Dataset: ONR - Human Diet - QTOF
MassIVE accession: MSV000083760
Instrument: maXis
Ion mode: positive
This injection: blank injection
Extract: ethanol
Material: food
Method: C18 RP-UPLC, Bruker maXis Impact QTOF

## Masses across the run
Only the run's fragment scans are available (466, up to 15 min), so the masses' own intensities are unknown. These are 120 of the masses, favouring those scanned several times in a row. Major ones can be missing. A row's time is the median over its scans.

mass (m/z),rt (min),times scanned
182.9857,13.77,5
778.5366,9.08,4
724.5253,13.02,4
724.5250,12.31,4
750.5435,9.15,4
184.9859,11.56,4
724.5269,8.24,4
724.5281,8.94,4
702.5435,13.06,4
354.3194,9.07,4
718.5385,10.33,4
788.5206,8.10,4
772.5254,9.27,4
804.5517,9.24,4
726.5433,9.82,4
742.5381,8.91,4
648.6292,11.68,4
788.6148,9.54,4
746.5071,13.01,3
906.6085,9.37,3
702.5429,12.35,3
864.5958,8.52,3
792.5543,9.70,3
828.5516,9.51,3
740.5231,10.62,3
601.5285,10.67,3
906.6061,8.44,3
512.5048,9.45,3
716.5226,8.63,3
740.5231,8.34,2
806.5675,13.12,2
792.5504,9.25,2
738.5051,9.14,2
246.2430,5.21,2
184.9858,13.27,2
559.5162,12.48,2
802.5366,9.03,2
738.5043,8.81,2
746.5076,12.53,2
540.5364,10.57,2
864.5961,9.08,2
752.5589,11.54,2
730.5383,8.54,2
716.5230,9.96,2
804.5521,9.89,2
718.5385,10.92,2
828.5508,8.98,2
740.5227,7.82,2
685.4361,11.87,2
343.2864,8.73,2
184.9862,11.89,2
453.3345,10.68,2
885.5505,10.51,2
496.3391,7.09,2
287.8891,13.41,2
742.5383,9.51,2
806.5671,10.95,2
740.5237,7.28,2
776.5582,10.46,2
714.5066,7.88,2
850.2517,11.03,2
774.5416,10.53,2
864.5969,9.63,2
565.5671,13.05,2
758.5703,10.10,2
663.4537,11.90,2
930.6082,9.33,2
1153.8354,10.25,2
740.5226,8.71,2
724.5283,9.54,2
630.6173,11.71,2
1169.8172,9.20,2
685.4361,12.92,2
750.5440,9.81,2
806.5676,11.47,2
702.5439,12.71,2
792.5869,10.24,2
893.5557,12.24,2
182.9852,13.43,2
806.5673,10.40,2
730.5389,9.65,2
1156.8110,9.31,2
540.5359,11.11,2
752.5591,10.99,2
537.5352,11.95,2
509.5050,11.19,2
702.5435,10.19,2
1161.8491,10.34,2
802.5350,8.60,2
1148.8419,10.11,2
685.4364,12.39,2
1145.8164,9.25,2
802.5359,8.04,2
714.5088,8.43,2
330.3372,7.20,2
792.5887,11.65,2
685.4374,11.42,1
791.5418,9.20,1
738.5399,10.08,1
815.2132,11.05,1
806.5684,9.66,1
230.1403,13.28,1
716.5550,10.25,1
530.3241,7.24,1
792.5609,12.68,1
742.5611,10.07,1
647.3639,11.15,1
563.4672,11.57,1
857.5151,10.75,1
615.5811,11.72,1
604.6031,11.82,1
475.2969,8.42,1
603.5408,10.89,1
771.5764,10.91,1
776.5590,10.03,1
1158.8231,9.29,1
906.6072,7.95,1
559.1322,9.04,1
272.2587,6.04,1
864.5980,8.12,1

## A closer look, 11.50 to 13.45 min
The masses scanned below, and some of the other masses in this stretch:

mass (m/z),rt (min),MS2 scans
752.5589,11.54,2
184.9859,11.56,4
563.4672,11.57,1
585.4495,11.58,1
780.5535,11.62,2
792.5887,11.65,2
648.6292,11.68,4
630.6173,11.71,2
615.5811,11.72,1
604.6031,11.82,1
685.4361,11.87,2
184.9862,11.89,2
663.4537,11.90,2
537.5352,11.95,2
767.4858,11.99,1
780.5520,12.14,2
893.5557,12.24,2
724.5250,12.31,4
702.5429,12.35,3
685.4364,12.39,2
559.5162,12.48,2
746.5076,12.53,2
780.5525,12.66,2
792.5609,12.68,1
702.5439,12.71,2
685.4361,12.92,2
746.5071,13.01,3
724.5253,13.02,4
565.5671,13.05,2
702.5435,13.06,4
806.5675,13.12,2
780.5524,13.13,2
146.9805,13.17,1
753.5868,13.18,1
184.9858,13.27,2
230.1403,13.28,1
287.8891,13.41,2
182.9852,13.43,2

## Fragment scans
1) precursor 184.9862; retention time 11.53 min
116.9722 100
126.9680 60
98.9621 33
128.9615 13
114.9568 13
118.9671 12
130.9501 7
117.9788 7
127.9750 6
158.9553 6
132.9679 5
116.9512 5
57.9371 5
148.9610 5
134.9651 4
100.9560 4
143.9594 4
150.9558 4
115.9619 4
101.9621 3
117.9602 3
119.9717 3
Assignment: Likely inorganic or metal-containing ion.

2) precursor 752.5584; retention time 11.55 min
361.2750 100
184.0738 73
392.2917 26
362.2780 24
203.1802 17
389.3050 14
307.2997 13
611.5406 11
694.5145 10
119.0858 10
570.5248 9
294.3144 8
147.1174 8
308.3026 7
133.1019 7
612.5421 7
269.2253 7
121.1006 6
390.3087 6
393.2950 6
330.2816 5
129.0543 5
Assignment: Composition C43H79NO7P+; not identified further. Likely class: Glycerophospholipids.
Fragment ions: m/z 694.5145 C40H73NO6P+; m/z 611.5406 C41H71O3+; m/z 570.5248 C38H68NO2+; m/z 392.2917 C20H43NO4P+; m/z 389.3050 C25H41O3+; m/z 361.2750 C23H37O3+; m/z 307.2997 C21H39O+; m/z 294.3144 C20H40N+; m/z 269.2253 C20H29+; m/z 203.1802 C15H23+; m/z 147.1174 C11H15+; m/z 133.1019 C10H13+; m/z 129.0543 C6H9O3+; m/z 121.1006 C9H13+; m/z 119.0858 C9H11+

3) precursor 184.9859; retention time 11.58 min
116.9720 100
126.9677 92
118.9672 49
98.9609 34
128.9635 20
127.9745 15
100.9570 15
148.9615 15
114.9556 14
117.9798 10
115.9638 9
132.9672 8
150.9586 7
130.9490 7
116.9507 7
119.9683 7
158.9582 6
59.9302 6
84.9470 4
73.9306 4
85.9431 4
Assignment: Likely inorganic or metal-containing ion.

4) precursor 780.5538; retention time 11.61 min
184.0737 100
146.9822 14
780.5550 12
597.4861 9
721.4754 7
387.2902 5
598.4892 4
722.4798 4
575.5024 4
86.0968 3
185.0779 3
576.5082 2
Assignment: Tentative composition C42H80NNaO8P+. Likely class: Glycerophospholipids.
Fragment ions: m/z 721.4754 C39H71NaO8P+; m/z 387.2902 C25H39O3+; m/z 146.9822 C2H5NaO4P+

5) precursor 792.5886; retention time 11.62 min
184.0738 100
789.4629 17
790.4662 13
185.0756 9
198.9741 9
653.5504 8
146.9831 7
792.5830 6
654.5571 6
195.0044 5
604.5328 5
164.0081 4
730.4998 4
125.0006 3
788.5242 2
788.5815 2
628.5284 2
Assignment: Likely formula C46H82NO7P ([M+H]+, ion C46H83NO7P+). Likely class: Glycerophospholipids.
Fragment ions: m/z 792.5830 precursor; m/z 654.5571 C39H77NO4P+; m/z 604.5328 C38H70NO4+; m/z 195.0044 C5H8O6P+

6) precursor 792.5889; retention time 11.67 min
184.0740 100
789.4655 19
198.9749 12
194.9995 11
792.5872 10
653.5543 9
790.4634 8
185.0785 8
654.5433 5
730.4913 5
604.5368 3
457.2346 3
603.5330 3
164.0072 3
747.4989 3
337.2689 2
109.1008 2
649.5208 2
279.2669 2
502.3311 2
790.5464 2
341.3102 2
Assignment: Level 3: PC O-38:6 | C46H82NO7P | [M+H]+.
Fragment ions: m/z 792.5872 precursor; m/z 653.5543 C43H73O4+

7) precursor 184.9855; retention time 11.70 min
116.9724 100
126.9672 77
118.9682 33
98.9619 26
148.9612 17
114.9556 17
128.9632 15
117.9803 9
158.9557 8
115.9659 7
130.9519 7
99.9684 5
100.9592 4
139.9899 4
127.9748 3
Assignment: Likely inorganic or metal-containing ion.

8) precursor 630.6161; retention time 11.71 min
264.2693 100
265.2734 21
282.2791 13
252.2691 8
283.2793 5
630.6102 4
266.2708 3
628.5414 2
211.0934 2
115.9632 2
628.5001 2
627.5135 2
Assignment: The fragments point to ceramide: Cer 18:1;O2/24:1, C42H81NO3, [M+H-H2O]+. Double-bond positions are not determined.
Fragment ions: m/z 282.2791 C18H36NO+; m/z 264.2693 C18H34N+; m/z 252.2691 C17H34N+

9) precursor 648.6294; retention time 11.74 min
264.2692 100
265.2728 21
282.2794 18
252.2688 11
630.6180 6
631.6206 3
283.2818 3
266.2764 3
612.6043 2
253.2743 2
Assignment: Elutes with scan 8, and the two masses fit one molecule, C42H81NO3, as [M+H-H2O]+ there and [M+H]+ here. [M+H]+ of Cer 18:1;O2/24:1, C42H81NO3 (rule-based lipid annotation).
Fragment ions: m/z 630.6180 C42H80NO2+; m/z 282.2794 C18H36NO+; m/z 264.2692 C18H34N+; m/z 252.2688 C17H34N+

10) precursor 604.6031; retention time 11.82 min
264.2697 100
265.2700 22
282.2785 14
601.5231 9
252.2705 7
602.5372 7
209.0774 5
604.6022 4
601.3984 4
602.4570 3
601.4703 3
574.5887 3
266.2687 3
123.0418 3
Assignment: ceramide; Cer 18:1;O2/22:0; C40H79NO3; [M+H-H2O]+. Double-bond positions are not determined.
Fragment ions: m/z 604.6022 precursor; m/z 282.2785 C18H36NO+; m/z 264.2697 C18H34N+

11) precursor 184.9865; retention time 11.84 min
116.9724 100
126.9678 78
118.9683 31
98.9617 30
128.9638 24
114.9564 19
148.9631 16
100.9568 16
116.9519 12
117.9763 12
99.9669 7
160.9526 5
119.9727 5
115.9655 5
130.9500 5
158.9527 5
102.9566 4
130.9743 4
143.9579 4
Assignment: Likely inorganic or metal-containing ion.

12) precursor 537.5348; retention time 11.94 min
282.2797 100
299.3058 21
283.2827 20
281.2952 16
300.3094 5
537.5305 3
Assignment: [M+H]+ of C34H68N2O2; a weak lead is N-[2-(hexadecanoylamino)ethyl]hexadecanamide, CCCCCCCCCCCCCCCC(=O)NCCNC(=O)CCCCCCCCCCCCCCC or something close to it. Likely class: Fatty Acyls.
Fragment ions: m/z 537.5305 precursor; m/z 299.3058 C18H39N2O+; m/z 282.2797 C18H36NO+; m/z 281.2952 C18H37N2+

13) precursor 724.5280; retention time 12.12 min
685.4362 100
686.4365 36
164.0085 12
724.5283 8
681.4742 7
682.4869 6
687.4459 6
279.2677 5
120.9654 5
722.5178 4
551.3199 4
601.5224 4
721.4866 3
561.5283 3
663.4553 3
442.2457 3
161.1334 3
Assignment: Tentative composition C39H76NNaO7P+. A better scan would help confirm this. Some main peaks are unassigned, so the spectrum may be mixed.

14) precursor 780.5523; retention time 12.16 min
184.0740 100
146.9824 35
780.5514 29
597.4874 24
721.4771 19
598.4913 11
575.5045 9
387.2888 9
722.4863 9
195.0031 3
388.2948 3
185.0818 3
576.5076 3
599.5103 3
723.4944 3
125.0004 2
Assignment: Tentative composition C42H80NNaO8P+. Likely class: Glycerophospholipids.
Fragment ions: m/z 780.5514 precursor; m/z 721.4771 C39H71NaO8P+; m/z 146.9824 C2H5NaO4P+

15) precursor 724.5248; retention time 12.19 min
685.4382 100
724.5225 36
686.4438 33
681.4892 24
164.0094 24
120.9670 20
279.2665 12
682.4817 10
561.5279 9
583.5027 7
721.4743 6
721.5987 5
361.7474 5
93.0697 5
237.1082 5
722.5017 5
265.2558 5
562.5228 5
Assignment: Composition C39H76NNaO7P+; not identified further. Some main peaks are unassigned, so the spectrum may be mixed.

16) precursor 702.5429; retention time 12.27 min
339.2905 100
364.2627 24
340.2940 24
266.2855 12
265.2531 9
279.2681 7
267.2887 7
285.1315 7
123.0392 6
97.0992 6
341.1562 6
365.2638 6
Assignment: Composition C39H77NO7P+; not identified further. Likely class: Glycerophospholipids.
Fragment ions: m/z 339.2905 C21H39O3+; m/z 279.2681 C19H35O+; m/z 266.2855 C18H36N+; m/z 265.2531 C18H33O+

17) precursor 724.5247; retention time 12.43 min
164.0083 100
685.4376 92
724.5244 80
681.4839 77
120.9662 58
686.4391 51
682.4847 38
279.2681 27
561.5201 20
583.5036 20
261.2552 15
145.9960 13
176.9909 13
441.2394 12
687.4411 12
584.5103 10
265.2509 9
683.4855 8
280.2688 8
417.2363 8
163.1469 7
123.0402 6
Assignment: Likely formula C39H76NO7P ([M+Na]+, ion C39H76NNaO7P+).

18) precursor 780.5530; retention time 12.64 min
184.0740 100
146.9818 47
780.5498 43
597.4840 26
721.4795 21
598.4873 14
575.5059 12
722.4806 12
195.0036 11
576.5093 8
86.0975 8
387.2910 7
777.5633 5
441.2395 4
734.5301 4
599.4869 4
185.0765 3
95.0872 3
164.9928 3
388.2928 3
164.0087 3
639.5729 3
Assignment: Tentative composition C42H80NNaO8P+. Likely class: Glycerophospholipids.
Fragment ions: m/z 780.5498 precursor; m/z 721.4795 C39H71NaO8P+; m/z 387.2910 C25H39O3+; m/z 195.0036 C3H9NaO6P+; m/z 146.9818 C2H5NaO4P+

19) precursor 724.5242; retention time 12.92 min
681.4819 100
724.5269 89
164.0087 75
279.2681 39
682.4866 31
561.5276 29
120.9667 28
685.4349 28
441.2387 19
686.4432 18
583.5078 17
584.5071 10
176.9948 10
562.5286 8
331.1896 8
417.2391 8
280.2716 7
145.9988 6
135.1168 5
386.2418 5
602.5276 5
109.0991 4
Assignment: Tentative composition C39H76NNaO7P+. Likely class: Glycerophospholipids.
Fragment ions: m/z 724.5269 precursor; m/z 681.4819 C37H71NaO7P+; m/z 602.5276 C35H73NO4P+; m/z 583.5078 C37H68NaO3+; m/z 561.5276 C37H69O3+; m/z 441.2387 C21H39NaO6P+; m/z 386.2418 C18H38NNaO4P+; m/z 279.2681 C19H35O+; m/z 164.0087 C2H8NNaO4P+; m/z 145.9988 C2H6NNaO3P+; m/z 135.1168 C10H15+

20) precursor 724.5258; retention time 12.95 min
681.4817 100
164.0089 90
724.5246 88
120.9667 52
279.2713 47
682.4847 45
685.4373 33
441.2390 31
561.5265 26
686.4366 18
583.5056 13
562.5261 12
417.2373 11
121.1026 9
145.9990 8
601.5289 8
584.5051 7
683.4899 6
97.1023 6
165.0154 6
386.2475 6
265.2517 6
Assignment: Tentative composition C39H76NNaO7P+. Likely class: Glycerophospholipids.
Fragment ions: m/z 724.5246 precursor; m/z 681.4817 C37H71NaO7P+; m/z 584.5051 C38H66NO3+; m/z 583.5056 C37H68NaO3+; m/z 561.5265 C37H69O3+; m/z 441.2390 C21H39NaO6P+; m/z 417.2373 C19H39NaO6P+; m/z 165.0154 C6H6NaO4+; m/z 164.0089 C2H8NNaO4P+

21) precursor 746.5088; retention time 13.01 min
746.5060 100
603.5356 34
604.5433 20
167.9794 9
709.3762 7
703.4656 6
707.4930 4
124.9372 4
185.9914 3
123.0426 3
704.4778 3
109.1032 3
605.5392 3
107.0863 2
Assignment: Tentative formulas, best first: C41H74NNaO7P+ 0.19. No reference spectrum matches.

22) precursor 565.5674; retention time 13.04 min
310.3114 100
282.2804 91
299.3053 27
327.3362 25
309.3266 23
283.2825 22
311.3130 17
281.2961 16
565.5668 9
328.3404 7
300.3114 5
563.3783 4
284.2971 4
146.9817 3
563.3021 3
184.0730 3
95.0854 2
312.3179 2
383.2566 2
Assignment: [M+H]+ of C36H72N2O2; a weak lead is N-[2-(hexadecanoylamino)ethyl]octadecanamide, CCCCCCCCCCCCCCCCCC(=O)NCCNC(=O)CCCCCCCCCCCCCCC or something close to it. Likely class: Fatty Acyls.
Possible structures for C36H72N2O2 [M+H]+ (probability): N-[2-(hexadecanoylamino)ethyl]octadecanamide, CCCCCCCCCCCCCCCCCC(=O)NCCNC(=O)CCCCCCCCCCCCCCC 43%; other 57%
Fragment ions: m/z 565.5668 precursor; m/z 327.3362 C20H43N2O+; m/z 310.3114 C20H40NO+; m/z 309.3266 C20H41N2+; m/z 299.3053 C18H39N2O+; m/z 282.2804 C18H36NO+; m/z 281.2961 C18H37N2+

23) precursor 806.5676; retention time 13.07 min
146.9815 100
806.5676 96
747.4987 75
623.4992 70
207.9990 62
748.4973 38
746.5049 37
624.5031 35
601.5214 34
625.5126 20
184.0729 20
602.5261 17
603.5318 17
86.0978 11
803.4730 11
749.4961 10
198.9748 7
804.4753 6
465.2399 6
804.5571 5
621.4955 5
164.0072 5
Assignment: Tentative composition C44H82NNaO8P+. Likely class: Glycerophospholipids. A better scan would help confirm this.
Fragment ions: m/z 806.5676 precursor; m/z 601.5214 C39H69O4+; m/z 465.2399 C23H39NaO6P+; m/z 207.9990 C3H8NNaO6P+; m/z 146.9815 C2H5NaO4P+

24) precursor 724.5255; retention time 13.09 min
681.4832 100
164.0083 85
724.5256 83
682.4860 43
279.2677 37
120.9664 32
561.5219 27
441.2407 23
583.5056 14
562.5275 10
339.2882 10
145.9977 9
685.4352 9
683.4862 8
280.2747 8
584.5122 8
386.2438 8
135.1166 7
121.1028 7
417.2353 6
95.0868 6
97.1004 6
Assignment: Tentative composition C39H76NNaO7P+. Likely class: Glycerophospholipids.
Fragment ions: m/z 724.5256 precursor; m/z 681.4832 C37H71NaO7P+; m/z 584.5122 C33H72NNaO3P+; m/z 583.5056 C37H68NaO3+; m/z 279.2677 C19H35O+; m/z 164.0083 C2H8NNaO4P+; m/z 145.9977 C2H6NNaO3P+; m/z 135.1166 C10H15+; m/z 97.1004 C7H13+

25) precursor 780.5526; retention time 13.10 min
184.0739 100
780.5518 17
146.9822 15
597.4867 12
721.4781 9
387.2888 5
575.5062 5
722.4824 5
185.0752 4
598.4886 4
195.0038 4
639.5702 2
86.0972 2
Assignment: Tentative composition C42H80NNaO8P+. Likely class: Glycerophospholipids.
Fragment ions: m/z 721.4781 C39H71NaO8P+; m/z 146.9822 C2H5NaO4P+

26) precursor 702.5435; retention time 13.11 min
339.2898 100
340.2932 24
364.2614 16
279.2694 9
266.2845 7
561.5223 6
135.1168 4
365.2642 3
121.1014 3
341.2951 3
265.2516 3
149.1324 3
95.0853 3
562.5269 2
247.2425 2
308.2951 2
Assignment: Likely formula C39H76NO7P ([M+H]+, ion C39H77NO7P+). Likely class: Glycerophospholipids.
Fragment ions: m/z 561.5223 C37H69O3+; m/z 364.2614 C18H39NO4P+; m/z 339.2898 C21H39O3+; m/z 279.2694 C19H35O+; m/z 266.2845 C18H36N+; m/z 135.1168 C10H15+

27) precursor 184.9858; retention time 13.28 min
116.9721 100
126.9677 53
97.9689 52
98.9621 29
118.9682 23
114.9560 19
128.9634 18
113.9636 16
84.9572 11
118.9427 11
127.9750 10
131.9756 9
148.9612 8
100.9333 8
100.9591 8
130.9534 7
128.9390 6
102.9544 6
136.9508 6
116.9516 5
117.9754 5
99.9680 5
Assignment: Likely inorganic or metal-containing ion.

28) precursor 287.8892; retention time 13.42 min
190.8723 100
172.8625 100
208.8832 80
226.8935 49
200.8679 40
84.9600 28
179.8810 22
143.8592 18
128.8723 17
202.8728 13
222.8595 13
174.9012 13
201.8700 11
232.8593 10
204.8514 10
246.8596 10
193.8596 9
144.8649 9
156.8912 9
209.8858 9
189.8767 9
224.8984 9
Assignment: Likely inorganic or metal-containing ion.

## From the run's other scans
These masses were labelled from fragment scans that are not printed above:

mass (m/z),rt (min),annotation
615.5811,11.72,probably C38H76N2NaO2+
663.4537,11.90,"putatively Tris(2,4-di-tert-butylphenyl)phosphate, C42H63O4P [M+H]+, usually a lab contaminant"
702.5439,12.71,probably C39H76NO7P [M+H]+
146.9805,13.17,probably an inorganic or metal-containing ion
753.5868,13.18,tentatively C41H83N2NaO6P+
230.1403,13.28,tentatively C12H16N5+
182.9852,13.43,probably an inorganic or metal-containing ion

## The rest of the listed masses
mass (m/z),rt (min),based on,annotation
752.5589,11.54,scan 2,C43H79NO7P+
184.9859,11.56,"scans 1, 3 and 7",probably an inorganic or metal-containing ion
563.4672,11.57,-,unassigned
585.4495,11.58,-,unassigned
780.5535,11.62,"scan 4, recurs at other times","tentatively C42H80NNaO8P+ (perhaps background, or a peak's tail)"
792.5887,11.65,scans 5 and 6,"PC O-38:6, C46H82NO7P [M+H]+"
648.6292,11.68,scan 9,"Cer 18:1;O2/24:1, C42H81NO3 [M+H]+"
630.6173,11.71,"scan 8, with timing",probably [M+H-H2O]+ of the molecule that gives 648.6292 (Cer 18:1;O2/24:1)
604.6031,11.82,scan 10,"Cer 18:1;O2/22:0, C40H79NO3 [M+H-H2O]+"
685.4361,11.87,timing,"probably [M+Na]+ of the molecule that gives 663.4537 (putatively Tris(2,4-di-tert-butylphenyl)phosphate), usually a lab contaminant"
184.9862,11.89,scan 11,probably an inorganic or metal-containing ion
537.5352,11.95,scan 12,"tentatively N-[2-(hexadecanoylamino)ethyl]hexadecanamide or an isomer, C34H68N2O2 [M+H]+, usually a lab contaminant"
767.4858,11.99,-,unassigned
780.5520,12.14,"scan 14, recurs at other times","tentatively C42H80NNaO8P+ (perhaps background, or a peak's tail)"
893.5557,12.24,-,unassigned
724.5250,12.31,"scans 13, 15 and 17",probably C39H76NO7P [M+Na]+
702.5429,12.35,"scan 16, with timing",probably [M+H]+ of the molecule that gives 724.5250 (C39H76NO7P)
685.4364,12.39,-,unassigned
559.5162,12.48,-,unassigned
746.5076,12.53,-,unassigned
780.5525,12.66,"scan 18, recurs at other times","tentatively C42H80NNaO8P+ (perhaps background, or a peak's tail)"
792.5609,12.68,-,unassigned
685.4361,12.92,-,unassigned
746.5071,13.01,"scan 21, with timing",probably [M+2Na-H]+ of the molecule that gives 702.5435 (C39H76NO7P)
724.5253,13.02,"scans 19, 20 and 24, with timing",probably [M+Na]+ of the molecule that gives 702.5435 (C39H76NO7P)
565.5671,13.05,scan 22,"tentatively N-[2-(hexadecanoylamino)ethyl]octadecanamide or an isomer, C36H72N2O2 [M+H]+, usually a lab contaminant"
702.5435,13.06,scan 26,probably C39H76NO7P [M+H]+
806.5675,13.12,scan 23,tentatively C44H82NNaO8P+
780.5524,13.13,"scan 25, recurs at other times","tentatively C42H80NNaO8P+ (perhaps background, or a peak's tail)"
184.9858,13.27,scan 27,probably an inorganic or metal-containing ion
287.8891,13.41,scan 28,probably an inorganic or metal-containing ion

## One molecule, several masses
- At 11.68 min, 2 masses probably come from one molecule, Cer 18:1;O2/24:1 (C42H81NO3): 648.6292 [M+H]+ and 630.6173 [M+H-H2O]+.
- At 11.90 min, 2 masses probably come from one molecule, putatively Tris(2,4-di-tert-butylphenyl)phosphate (C42H63O4P), usually a lab contaminant: 663.4537 [M+H]+ and 685.4361 [M+Na]+.
- At 12.31 min, 2 masses probably come from one molecule, C39H76NO7P: 724.5250 [M+Na]+ and 702.5429 [M+H]+.
- At 13.06 min, 3 masses probably come from one molecule, C39H76NO7P: 702.5435 [M+H]+, 724.5253 [M+Na]+ and 746.5071 [M+2Na-H]+.